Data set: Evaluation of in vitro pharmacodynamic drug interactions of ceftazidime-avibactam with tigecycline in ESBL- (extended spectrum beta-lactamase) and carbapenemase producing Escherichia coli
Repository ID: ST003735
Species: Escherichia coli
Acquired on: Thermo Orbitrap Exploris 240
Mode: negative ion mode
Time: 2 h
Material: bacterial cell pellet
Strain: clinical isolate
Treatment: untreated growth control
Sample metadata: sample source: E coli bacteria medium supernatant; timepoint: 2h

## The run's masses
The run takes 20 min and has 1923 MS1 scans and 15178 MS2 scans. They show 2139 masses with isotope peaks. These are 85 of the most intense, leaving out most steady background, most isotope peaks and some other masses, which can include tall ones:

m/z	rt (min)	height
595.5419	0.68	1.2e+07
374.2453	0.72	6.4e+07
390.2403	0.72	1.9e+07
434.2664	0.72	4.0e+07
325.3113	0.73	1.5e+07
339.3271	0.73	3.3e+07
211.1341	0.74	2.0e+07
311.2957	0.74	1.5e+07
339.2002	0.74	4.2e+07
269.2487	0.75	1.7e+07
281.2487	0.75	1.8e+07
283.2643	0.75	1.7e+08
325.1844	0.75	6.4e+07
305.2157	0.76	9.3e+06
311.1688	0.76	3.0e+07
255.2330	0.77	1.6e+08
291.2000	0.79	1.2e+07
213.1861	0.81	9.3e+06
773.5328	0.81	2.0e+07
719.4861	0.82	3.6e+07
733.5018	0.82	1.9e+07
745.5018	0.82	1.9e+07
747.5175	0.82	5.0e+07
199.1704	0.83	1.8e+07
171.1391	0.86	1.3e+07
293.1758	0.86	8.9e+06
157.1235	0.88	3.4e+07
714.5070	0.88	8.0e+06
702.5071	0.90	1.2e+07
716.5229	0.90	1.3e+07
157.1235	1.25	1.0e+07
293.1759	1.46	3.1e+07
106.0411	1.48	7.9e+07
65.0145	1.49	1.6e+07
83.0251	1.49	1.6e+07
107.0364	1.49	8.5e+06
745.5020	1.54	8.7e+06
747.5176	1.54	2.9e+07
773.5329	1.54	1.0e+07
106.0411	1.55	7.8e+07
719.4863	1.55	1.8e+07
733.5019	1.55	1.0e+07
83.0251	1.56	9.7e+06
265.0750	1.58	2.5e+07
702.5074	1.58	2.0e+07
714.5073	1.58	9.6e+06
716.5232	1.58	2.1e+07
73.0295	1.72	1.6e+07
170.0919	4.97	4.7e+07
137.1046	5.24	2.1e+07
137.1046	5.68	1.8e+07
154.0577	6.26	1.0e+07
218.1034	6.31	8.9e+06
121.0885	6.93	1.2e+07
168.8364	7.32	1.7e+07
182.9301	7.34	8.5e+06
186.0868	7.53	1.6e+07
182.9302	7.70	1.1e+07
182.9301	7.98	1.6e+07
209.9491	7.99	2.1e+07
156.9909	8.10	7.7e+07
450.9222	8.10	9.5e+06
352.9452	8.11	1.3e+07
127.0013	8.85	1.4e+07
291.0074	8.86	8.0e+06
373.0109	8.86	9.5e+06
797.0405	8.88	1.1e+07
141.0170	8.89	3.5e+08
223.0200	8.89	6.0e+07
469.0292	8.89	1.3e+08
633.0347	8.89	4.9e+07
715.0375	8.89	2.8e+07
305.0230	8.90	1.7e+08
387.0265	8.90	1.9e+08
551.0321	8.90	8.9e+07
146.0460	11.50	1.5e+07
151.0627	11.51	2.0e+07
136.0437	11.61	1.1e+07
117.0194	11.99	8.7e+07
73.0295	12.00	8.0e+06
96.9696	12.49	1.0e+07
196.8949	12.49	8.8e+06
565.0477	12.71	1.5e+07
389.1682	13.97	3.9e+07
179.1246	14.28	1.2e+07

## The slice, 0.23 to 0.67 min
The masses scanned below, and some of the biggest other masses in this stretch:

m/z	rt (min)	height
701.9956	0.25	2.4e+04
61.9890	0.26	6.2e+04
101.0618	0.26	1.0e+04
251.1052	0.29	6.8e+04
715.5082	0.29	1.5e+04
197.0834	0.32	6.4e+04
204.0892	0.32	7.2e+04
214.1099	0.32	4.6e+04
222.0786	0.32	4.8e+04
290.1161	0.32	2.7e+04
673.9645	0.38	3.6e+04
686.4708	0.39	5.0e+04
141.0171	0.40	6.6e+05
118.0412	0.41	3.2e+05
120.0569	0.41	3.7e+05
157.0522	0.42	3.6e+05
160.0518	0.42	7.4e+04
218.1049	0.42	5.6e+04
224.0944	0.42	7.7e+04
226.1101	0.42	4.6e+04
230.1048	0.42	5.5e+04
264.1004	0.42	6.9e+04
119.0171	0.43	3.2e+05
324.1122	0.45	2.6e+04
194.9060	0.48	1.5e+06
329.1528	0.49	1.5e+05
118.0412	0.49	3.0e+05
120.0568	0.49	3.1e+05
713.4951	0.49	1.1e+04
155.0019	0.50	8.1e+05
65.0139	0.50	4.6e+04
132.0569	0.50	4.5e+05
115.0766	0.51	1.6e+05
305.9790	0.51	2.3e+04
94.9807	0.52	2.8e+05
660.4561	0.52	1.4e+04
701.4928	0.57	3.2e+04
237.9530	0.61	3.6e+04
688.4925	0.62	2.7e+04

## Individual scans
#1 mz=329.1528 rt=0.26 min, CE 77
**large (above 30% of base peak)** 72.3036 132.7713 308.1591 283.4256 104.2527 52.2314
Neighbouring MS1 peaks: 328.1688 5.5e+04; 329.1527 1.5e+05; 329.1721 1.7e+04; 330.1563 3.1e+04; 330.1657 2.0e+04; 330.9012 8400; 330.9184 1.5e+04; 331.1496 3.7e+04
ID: Best ion formula, uncertain: C17H26ClO4-. A better scan would help confirm this. Much of the strong signal is not assigned to this ion.

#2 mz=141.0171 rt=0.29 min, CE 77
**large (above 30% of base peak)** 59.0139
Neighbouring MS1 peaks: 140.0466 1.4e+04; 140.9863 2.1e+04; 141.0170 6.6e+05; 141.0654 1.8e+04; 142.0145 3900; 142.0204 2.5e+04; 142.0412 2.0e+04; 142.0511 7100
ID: Probably not a sample metabolite as such: salt cluster ion, C4H6O4Na-. A better scan would help confirm this. (p = 0.95)

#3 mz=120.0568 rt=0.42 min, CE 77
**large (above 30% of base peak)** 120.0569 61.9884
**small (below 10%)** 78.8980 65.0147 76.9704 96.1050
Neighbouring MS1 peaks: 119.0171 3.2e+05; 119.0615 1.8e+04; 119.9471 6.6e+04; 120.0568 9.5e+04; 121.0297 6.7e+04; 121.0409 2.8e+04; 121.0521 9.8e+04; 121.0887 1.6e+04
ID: Ion formula C6H6N3-; adduct and structure open. A better scan would help confirm this. The spectrum may be mixed.

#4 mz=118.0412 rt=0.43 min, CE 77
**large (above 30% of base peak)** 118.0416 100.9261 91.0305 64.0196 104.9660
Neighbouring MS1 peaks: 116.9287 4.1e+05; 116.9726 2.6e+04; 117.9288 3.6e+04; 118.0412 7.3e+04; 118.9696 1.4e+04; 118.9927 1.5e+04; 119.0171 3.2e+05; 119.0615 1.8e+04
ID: C6H4N3-; most likely C6H5N3 as [M-H]-. No structure assigned. (p = 0.98).
Ranked candidates for C6H5N3 [M-H]-:
- 1H-imidazo[4,5-b]pyridine, c1cnc2nc[nH]c2c1: 0.21
- 3,4-dihydro-2H-pyrrole-2,5-dicarbonitrile, N#CC1=NC(C#N)CC1: 0.04
- something else: 0.75
Annotated peaks:
- 64.0196 = C4H2N- (C2H2N2 lost)
- 91.0305 = C5H3N2- (HCN lost)
- 118.0416 = precursor

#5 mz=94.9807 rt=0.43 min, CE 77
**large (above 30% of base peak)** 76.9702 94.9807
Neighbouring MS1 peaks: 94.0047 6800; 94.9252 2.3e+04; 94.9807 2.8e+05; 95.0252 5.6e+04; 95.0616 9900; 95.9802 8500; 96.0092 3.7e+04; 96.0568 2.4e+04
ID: CH3O3S-; most likely CH4O3S as [M-H]-. No structure assigned. A better scan would help confirm this. (p = 0.72).
Ranked candidates for CH4O3S [M-H]-:
- Methanesulfonic acid, CS(=O)(=O)O: 0.29
- C=S(=O)(O)O: 0.05
- hydroxymethanesulfinic acid, O=S(O)CO: 0.03
- something else: 0.63
Annotated peaks:
- 76.9702 = CHO2S- (H2O lost)
- 94.9807 = precursor

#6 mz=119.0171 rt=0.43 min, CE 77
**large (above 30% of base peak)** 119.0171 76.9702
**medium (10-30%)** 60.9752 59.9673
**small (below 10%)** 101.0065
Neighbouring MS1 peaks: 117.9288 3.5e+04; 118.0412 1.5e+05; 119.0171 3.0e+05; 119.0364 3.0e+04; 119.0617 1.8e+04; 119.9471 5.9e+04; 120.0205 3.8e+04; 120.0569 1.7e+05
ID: Best ion formula, uncertain: C4H7O2S-. (p = 0.51).
Annotated peaks:
- 60.9752 = CHOS- (C3H6O lost)
- 76.9702 = CHO2S- (C3H6 lost)
- 101.0065 = C4H5OS- (H2O lost)
- 119.0171 = precursor

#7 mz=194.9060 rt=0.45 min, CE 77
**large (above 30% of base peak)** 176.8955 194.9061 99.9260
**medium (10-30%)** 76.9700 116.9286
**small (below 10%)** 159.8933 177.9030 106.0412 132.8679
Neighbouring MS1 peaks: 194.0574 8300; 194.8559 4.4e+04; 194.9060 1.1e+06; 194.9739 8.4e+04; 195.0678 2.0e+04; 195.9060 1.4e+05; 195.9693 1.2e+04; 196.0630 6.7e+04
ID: Reads as inorganic or metal-containing ion. (p = 0.80)

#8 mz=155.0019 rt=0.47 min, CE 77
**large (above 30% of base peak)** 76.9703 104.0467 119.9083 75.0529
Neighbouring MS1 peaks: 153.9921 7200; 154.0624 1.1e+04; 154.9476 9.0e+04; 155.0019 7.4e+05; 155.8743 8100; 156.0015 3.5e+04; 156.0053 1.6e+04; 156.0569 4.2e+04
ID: Best ion formula, uncertain: C3H7O5S-.

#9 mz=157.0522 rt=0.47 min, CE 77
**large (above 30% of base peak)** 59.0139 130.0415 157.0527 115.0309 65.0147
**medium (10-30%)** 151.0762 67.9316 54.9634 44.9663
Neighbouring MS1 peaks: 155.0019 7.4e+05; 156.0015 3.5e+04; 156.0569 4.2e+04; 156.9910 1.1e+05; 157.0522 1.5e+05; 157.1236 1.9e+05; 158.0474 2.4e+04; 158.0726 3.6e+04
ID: Ion formula C8H5N4-; adduct and structure open. A better scan would help confirm this. The spectrum may be mixed.

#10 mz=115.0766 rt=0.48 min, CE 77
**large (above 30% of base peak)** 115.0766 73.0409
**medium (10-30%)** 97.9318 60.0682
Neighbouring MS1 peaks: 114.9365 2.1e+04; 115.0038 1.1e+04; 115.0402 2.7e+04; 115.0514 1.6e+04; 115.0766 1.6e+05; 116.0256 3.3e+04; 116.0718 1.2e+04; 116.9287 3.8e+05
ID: Ion formula C6H11O2-; adduct and structure open.

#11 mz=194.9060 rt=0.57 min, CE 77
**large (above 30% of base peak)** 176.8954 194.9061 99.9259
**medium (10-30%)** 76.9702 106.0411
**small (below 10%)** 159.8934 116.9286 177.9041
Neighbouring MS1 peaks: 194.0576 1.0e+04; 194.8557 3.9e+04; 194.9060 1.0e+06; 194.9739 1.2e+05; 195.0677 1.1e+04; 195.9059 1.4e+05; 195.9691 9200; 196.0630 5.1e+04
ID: Reads as inorganic or metal-containing ion. (p = 0.80)

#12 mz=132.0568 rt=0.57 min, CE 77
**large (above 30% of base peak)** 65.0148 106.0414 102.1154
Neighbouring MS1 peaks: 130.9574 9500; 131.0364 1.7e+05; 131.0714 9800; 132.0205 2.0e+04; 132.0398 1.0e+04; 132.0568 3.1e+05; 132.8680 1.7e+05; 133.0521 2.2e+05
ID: C7H6N3-; most likely C7H7N3 as [M-H]-. No structure assigned. (p = 0.83).
Ranked candidates for C7H7N3 [M-H]-:
- 2-methyl-3,7,9-triazabicyclo[4.2.1]nona-1(8),2,4,6-tetraene, CC1=NC=Cc2ncc1[nH]2: 0.08
- 1H-pyrrolo[1,2-a][1,3,5]triazepine, C1=Cn2cccc2NC=N1: 0.03
- something else: 0.89
Annotated peaks:
- 65.0148 = C3HN2- (C4H5N lost)
- 106.0414 = C5H4N3- (C2H2 lost)

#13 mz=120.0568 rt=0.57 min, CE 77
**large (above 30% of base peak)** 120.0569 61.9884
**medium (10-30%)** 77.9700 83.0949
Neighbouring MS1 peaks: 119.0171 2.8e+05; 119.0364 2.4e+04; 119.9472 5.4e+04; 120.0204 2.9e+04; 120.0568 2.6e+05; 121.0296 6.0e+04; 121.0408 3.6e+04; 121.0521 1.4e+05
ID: Ion formula C6H6N3-; adduct and structure open. A better scan would help confirm this. Much of the strong signal is not assigned to this ion.

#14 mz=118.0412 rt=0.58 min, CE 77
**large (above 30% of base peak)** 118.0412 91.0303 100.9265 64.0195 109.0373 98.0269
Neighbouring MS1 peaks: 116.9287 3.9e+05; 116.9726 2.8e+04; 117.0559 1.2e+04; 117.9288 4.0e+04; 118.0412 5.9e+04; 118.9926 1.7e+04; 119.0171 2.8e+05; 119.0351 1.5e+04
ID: C6H4N3-; most likely C6H5N3 as [M-H]-. No structure assigned.

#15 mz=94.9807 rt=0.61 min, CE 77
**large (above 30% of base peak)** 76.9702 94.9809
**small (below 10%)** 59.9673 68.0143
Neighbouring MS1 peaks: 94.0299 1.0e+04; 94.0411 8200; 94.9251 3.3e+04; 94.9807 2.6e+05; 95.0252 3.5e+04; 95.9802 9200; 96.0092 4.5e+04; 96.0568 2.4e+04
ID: CH3O3S-; most likely CH4O3S as [M-H]-. No structure assigned. A better scan would help confirm this. (p = 0.71).
Ranked candidates for CH4O3S [M-H]-:
- Methanesulfonic acid, CS(=O)(=O)O: 0.29
- C=S(=O)(O)O: 0.05
- hydroxymethanesulfinic acid, O=S(O)CO: 0.03
- something else: 0.63
Annotated peaks:
- 76.9702 = CHO2S- (H2O lost)
- 94.9809 = precursor

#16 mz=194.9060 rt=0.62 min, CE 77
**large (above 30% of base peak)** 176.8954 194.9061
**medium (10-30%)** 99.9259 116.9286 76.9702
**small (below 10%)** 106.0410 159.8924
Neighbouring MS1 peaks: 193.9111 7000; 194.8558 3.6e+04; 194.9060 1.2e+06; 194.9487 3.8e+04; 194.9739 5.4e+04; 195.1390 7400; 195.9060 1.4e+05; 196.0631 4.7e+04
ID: Reads as inorganic or metal-containing ion. (p = 0.80)

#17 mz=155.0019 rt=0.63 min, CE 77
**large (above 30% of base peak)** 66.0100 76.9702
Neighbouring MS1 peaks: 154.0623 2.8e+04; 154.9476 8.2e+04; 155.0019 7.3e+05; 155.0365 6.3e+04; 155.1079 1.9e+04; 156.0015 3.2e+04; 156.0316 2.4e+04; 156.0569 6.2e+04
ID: Ion formula C3H7O5S-; adduct and structure open. A better scan would help confirm this.

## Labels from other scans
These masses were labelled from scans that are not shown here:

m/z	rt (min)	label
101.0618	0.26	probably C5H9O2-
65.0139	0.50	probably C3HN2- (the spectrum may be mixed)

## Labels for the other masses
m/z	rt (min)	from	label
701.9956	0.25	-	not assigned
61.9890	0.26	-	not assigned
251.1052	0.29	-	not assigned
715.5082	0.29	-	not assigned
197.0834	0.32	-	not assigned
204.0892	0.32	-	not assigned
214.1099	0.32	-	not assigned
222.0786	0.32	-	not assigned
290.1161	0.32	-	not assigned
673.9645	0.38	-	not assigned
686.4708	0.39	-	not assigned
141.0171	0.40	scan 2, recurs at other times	probably a salt cluster ion (perhaps background, or a peak's tail)
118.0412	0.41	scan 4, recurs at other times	probably C6H5N3 [M-H]- (perhaps background, or a peak's tail)
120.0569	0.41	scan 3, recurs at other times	probably C6H6N3- (the spectrum may be mixed) (perhaps background, or a peak's tail)
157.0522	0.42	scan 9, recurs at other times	probably C8H5N4- (the spectrum may be mixed) (perhaps background, or a peak's tail)
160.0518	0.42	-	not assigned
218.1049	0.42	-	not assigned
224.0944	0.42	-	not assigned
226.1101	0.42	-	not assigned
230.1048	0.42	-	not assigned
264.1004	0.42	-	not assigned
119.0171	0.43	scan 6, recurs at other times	tentatively C4H7O2S- (perhaps background, or a peak's tail)
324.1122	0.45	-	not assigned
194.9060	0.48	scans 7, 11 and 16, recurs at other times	probably an inorganic or metal-containing ion (perhaps background, or a peak's tail)
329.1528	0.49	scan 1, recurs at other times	tentatively C17H26ClO4- (the spectrum may be mixed) (perhaps background, or a peak's tail)
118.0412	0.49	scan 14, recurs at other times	probably C6H5N3 [M-H]- (perhaps background, or a peak's tail)
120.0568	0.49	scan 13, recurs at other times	probably C6H6N3- (the spectrum may be mixed) (perhaps background, or a peak's tail)
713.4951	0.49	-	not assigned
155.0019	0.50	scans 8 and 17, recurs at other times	tentatively C3H7O5S- (perhaps background, or a peak's tail)
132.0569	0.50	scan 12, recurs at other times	probably C7H7N3 [M-H]- (perhaps background, or a peak's tail)
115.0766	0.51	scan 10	probably C6H11O2-
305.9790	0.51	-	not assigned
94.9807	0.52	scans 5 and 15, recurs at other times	probably CH4O3S [M-H]- (perhaps background, or a peak's tail)
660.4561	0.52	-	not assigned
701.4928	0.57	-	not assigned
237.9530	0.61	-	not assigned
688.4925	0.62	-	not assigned